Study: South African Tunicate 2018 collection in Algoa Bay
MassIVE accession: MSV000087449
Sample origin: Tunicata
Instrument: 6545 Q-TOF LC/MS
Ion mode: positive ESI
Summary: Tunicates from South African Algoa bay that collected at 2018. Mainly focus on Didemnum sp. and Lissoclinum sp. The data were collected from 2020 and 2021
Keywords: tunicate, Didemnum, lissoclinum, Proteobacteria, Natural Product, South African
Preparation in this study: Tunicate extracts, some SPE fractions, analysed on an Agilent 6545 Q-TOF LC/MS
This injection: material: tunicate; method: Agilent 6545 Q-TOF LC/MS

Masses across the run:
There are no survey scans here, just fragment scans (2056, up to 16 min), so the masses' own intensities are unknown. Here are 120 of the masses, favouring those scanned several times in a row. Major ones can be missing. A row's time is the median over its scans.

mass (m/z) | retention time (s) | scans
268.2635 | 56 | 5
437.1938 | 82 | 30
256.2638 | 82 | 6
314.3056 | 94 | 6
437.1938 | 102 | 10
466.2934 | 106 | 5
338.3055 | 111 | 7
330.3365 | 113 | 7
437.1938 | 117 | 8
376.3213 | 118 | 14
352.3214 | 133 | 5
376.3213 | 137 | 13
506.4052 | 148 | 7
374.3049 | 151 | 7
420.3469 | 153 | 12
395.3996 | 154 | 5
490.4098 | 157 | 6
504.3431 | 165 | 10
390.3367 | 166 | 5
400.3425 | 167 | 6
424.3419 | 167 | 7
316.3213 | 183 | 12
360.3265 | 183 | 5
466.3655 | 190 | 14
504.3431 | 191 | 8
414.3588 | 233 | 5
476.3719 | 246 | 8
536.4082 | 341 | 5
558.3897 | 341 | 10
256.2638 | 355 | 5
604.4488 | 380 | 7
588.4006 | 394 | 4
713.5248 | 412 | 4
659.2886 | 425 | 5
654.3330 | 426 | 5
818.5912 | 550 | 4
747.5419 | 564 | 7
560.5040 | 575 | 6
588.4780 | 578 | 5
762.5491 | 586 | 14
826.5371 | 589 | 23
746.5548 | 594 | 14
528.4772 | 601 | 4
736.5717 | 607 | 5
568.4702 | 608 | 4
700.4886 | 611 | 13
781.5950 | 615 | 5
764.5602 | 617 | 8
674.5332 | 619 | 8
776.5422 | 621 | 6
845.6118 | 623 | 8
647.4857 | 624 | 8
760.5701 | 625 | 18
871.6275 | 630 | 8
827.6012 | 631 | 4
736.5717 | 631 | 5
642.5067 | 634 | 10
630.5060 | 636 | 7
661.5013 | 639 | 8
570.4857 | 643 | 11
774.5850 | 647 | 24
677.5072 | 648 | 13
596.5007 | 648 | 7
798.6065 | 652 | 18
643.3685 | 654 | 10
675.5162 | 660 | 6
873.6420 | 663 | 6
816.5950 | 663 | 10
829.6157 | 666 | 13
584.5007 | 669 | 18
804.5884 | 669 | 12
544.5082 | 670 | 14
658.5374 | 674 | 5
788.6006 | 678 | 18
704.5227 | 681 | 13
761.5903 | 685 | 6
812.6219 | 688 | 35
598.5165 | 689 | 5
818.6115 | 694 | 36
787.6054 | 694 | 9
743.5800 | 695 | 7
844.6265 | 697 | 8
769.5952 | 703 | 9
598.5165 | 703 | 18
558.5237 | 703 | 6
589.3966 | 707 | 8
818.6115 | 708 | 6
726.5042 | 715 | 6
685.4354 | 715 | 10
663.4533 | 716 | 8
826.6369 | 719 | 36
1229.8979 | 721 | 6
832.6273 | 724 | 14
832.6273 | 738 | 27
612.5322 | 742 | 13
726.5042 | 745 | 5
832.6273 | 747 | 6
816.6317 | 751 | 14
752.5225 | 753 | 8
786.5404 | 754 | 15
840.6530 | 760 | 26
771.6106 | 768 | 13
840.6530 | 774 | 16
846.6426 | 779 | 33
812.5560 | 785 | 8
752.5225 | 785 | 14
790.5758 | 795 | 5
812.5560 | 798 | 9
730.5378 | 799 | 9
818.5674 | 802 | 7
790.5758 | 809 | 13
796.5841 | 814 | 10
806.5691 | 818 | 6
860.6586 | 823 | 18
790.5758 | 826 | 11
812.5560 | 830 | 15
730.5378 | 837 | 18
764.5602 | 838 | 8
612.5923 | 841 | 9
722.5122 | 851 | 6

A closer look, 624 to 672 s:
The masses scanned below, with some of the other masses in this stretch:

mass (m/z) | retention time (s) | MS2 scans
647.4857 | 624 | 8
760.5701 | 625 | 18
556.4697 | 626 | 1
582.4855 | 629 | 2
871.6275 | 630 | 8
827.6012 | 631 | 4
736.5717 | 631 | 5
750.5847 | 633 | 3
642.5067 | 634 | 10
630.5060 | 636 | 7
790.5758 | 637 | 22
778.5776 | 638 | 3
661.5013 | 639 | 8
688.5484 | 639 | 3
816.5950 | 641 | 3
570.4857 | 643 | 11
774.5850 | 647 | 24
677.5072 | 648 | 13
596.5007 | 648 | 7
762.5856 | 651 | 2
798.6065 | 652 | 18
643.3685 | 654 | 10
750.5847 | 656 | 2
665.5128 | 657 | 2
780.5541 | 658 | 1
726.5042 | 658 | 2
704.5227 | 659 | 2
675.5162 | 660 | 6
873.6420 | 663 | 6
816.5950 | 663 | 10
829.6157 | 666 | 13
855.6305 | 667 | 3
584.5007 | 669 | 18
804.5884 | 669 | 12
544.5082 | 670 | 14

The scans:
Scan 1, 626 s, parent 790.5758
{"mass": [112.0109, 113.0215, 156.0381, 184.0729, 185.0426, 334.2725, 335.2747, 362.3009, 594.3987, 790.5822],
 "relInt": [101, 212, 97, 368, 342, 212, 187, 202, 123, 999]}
Formula: undetermined. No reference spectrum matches.

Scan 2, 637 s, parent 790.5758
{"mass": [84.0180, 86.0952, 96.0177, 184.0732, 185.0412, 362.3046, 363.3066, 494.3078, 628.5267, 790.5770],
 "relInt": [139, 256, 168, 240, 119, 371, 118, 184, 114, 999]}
[M+H]+ of PC O-38:7, C46H80NO7P (rule-based lipid annotation).
Fragment ions:
790.5770 = precursor
628.5267 = C40H70NO4+
362.3046 = C23H40NO2+
86.0952 = C5H12N+

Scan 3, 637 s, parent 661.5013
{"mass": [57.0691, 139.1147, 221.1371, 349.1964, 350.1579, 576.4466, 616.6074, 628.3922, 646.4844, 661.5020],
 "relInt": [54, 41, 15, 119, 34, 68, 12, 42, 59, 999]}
By mass alone: 57.0691 C4H9+. Formula candidates: C35H69N2O9+ 0.12. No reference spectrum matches.

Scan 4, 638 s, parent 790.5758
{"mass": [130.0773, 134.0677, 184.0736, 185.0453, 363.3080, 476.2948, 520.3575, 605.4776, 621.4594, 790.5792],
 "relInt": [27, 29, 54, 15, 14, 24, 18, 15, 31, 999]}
ether phosphatidylcholine; PC O-38:7; C46H80NO7P; [M+H]+.
Fragment ions:
790.5792 = precursor
621.4594 = C37H66O5P+

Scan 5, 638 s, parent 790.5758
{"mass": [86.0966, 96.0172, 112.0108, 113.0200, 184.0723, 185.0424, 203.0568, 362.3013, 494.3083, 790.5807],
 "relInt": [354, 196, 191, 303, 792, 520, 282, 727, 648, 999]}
ether phosphatidylcholine; PC O-38:7; C46H80NO7P; [M+H]+. Only the total of carbons and double bonds is known.
Fragment ions:
790.5807 = precursor
203.0568 = C11H9NO3+•
86.0966 = C5H12N+

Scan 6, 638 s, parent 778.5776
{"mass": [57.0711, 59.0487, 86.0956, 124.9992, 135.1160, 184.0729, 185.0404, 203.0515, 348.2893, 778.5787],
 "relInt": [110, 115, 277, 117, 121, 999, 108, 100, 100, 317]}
Best ion formula, uncertain: C45H81NO7P+. This scan alone may not settle the call.
Fragment ions:
778.5787 = precursor
348.2893 = C22H38NO2+
135.1160 = C10H15+
124.9992 = C2H6O4P+
86.0956 = C5H12N+
59.0487 = C3H7O+

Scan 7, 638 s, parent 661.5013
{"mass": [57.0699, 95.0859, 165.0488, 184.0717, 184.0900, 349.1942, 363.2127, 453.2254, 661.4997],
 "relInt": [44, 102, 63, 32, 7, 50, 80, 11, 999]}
By mass alone: 95.0859 C7H11+, 57.0699 C4H9+. Formula: undetermined. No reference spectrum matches.

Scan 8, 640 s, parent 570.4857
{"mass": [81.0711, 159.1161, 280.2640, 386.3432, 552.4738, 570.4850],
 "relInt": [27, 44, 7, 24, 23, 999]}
Best ion formula, uncertain: C35H65NNaO3+. This ion alone may not settle the call.
Fragment ions:
570.4850 = precursor
552.4738 = C35H63NNaO2+ (H2O lost)
280.2640 = C18H34NO+
159.1161 = C12H15+

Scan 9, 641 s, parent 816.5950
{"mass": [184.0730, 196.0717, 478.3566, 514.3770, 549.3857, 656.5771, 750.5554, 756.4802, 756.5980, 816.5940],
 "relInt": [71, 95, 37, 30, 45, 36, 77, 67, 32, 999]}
[M+H]+ of PC O-40:8, C48H82NO7P (rule-based lipid annotation).
Fragment ions:
816.5940 = precursor
750.5554 = C47H77NO4P+
196.0717 = C6H15NO4P+

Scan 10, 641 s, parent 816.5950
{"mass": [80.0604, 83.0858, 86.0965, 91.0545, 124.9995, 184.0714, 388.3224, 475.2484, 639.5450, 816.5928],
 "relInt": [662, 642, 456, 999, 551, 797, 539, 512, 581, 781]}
Lipid: PC O-40:8 (C48H82NO7P, [M+H]+).
Fragment ions:
816.5928 = precursor
475.2484 = C26H38NO5P+•
124.9995 = C2H6O4P+
91.0545 = C7H7+
86.0965 = C5H12N+
83.0858 = C6H11+

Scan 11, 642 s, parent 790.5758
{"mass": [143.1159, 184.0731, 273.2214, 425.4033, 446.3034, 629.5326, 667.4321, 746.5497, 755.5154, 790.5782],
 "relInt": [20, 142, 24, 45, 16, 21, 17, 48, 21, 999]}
Lipid: PC O-38:7 (C46H80NO7P, [M+H]+).
Fragment ions:
790.5782 = precursor
746.5497 = C44H77NO6P+ (C2H4O lost)
446.3034 = C23H45NO5P+
273.2214 = C19H29O+

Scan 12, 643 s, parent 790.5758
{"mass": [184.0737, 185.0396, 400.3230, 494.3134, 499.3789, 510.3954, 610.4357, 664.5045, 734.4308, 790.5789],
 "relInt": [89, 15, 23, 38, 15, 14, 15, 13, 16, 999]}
[M+H]+ of PC O-38:7, C46H80NO7P (rule-based lipid annotation).
Fragment ions:
790.5789 = precursor
664.5045 = C39H71NO5P+
610.4357 = C35H63O6P+•
499.3789 = C32H51O4+
494.3134 = C28H47O5P+•

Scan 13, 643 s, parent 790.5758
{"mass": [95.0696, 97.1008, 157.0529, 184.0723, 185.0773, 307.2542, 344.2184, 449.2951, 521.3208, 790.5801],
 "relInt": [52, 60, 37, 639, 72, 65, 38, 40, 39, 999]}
Lipid: PC O-38:7 (C46H80NO7P, [M+H]+).
Fragment ions:
790.5801 = precursor
344.2184 = C14H35NO6P+
97.1008 = C7H13+

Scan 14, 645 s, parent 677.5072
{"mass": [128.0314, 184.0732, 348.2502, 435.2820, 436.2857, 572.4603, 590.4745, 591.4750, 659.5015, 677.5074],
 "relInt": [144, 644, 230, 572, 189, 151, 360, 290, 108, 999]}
Formula: undetermined. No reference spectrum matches.

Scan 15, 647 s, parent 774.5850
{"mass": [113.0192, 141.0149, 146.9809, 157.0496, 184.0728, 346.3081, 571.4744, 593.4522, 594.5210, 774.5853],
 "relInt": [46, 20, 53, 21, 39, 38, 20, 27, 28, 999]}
Losses from the precursor: C6H12O6 to 594.5210. Formula: undetermined. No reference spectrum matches.

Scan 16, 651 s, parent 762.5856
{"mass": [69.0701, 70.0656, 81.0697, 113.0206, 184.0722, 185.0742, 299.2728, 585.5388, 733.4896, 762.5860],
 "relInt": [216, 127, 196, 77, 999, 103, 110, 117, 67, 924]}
By mass alone: 81.0697 C6H9+, 70.0656 C4H8N+, 69.0701 C5H9+. Formula: undetermined. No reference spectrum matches.

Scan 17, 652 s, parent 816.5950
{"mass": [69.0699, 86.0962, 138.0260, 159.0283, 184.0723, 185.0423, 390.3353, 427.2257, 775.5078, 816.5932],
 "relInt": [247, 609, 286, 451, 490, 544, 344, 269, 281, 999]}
[M+H]+ of PC O-40:8, C48H82NO7P (rule-based lipid annotation).
Fragment ions:
816.5932 = precursor
427.2257 = C29H31O3+
390.3353 = C25H44NO2+
86.0962 = C5H12N+
69.0699 = C5H9+

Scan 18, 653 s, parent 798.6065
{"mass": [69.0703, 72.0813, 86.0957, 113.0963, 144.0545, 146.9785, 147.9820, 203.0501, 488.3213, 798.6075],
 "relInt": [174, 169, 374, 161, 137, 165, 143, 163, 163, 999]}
By mass alone: 144.0545 C8H6N3+, 113.0963 C7H13O+, 86.0957 C5H12N+, 72.0813 C4H10N+, 69.0703 C5H9+. Formula: undetermined. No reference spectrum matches.

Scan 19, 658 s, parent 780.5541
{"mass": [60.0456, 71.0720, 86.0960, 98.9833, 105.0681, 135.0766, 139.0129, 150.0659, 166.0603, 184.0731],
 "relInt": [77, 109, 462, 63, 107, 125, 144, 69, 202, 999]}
[M+H]+ of PC 36:5, C44H78NO8P (rule-based lipid annotation). Sum composition; the individual chains are not resolved.
Fragment ions:
98.9833 = H4O4P+
86.0960 = C5H12N+

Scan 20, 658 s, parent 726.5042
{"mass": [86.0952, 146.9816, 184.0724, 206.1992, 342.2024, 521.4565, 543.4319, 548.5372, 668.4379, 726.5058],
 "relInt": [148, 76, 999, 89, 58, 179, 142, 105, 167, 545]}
Ion formula C38H74NNaO8P+; adduct and structure open. This ion alone may not settle the call.
Fragment ions:
726.5058 = precursor
521.4565 = C33H61O4+
146.9816 = C2H5NaO4P+
86.0952 = C5H12N+

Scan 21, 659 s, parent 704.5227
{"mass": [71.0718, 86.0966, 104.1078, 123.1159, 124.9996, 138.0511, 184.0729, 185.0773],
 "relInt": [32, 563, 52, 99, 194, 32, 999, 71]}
PC 30:1, C38H74NO8P, [M+H]+; phosphatidylcholine by its class-specific fragments.
Fragment ions:
124.9996 = C2H6O4P+
123.1159 = C9H15+
86.0966 = C5H12N+

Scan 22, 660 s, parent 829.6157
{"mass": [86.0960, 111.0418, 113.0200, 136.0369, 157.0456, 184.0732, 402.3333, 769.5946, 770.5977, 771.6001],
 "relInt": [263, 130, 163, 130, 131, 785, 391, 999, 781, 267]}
Losses from the precursor: C2H4O2 to 769.5946. By mass alone: 86.0960 C5H12N+. Formula: undetermined. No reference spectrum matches.

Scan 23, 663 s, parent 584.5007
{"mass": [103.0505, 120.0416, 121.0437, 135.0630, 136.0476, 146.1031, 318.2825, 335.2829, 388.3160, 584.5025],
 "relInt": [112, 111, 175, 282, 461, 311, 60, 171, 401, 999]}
Best ion formula, uncertain: C36H67NNaO3+. This ion alone may not settle the call.

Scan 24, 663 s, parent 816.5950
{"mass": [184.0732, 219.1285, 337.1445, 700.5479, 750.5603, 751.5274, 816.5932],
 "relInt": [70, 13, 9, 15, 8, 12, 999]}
ether phosphatidylcholine; PC O-40:8; C48H82NO7P; [M+H]+.
Fragment ions:
816.5932 = precursor
751.5274 = C46H74NO5P+•

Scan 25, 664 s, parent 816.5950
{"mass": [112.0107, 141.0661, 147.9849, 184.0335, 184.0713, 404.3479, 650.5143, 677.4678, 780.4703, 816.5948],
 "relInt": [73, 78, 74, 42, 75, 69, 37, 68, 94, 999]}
Level 3: PC O-40:8 | C48H82NO7P | [M+H]+.
Fragment ions:
816.5948 = precursor
650.5143 = C42H68NO4+
141.0661 = C4H14O3P+

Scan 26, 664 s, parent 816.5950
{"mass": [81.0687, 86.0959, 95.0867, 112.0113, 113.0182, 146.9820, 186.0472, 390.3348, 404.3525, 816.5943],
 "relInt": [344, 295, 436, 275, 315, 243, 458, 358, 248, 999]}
By mass alone: 86.0959 C5H12N+, 81.0687 C6H9+. Formula: undetermined. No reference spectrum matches.

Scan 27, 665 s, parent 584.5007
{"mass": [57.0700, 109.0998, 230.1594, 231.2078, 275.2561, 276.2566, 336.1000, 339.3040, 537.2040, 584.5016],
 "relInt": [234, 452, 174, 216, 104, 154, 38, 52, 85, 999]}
Best ion formula, uncertain: C36H67NNaO3+. This ion alone may not settle the call.

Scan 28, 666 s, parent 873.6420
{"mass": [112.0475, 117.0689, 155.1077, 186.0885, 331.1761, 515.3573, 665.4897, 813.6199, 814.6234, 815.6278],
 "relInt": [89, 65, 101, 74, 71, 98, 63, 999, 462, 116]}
Losses from the precursor: C2H4O2 to 813.6199. By mass alone: 117.0689 C9H9+. Formula: undetermined. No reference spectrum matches.

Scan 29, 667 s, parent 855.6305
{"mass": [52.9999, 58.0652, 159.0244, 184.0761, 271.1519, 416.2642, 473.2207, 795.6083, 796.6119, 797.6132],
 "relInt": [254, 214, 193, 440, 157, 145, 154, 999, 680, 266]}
Losses from the precursor: C2H4O2 to 795.6083. By mass alone: 58.0652 C3H8N+. Formula: undetermined. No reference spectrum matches.

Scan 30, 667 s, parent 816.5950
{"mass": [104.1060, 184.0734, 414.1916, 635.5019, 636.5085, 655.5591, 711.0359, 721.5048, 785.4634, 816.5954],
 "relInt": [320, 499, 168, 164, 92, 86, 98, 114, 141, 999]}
[M+H]+ of PC O-40:8, C48H82NO7P (rule-based lipid annotation).
Fragment ions:
816.5954 = precursor
721.5048 = C41H72NO7P+•
104.1060 = C5H14NO+

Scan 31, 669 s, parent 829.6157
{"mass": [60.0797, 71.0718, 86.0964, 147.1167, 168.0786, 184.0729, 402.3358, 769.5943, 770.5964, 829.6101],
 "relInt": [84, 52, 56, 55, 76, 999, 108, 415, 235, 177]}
Losses from the precursor: C2H4O2 to 769.5943. By mass alone: 147.1167 C11H15+, 86.0964 C5H12N+, 60.0797 C3H10N+. Formula: undetermined. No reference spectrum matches.

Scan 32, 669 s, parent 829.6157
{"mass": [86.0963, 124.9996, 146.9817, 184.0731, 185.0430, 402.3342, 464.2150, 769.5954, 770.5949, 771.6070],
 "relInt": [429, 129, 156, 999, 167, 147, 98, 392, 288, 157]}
By mass alone: 86.0963 C5H12N+. Formula: undetermined. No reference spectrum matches.

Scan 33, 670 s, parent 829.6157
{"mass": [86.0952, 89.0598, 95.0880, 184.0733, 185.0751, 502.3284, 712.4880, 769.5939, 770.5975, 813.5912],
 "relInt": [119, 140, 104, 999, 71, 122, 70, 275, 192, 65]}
Losses from the precursor: C2H4O2 to 769.5939. By mass alone: 89.0598 C4H9O2+. Formula: undetermined. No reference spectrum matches.

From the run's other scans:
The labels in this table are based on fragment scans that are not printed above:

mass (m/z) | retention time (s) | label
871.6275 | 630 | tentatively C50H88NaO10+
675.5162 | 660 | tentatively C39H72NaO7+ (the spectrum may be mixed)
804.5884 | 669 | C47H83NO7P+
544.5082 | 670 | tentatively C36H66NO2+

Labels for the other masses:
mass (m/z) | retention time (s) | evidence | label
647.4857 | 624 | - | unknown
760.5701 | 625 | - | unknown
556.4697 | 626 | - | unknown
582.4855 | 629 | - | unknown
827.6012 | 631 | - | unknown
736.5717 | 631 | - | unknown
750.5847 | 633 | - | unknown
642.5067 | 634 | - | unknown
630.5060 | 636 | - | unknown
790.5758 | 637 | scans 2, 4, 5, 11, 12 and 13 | PC O-38:7, C46H80NO7P [M+H]+
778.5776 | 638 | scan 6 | tentatively C45H81NO7P+
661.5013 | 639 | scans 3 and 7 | unknown
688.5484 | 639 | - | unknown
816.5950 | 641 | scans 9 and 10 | PC O-40:8, C48H82NO7P [M+H]+
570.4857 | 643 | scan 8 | tentatively C35H65NNaO3+
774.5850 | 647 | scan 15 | unknown
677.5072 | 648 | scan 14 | unknown
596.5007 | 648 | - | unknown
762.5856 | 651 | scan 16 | unknown
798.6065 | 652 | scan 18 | unknown
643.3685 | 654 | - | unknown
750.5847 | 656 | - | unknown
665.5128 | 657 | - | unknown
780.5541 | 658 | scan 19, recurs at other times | PC 36:5, C44H78NO8P [M+H]+ (perhaps background, or a peak's tail)
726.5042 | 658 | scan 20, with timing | probably [M+Na]+ of the molecule that gives 704.5227 (PC 30:1)
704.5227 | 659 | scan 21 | PC 30:1, C38H74NO8P [M+H]+
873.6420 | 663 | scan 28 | unknown
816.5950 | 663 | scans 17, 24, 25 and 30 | PC O-40:8, C48H82NO7P [M+H]+
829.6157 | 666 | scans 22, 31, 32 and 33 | unknown
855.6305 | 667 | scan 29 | unknown
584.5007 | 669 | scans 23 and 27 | tentatively C36H67NNaO3+

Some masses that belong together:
- At 659 s, 2 masses probably come from one molecule, PC 30:1 (C38H74NO8P): 704.5227 [M+H]+ and 726.5042 [M+Na]+.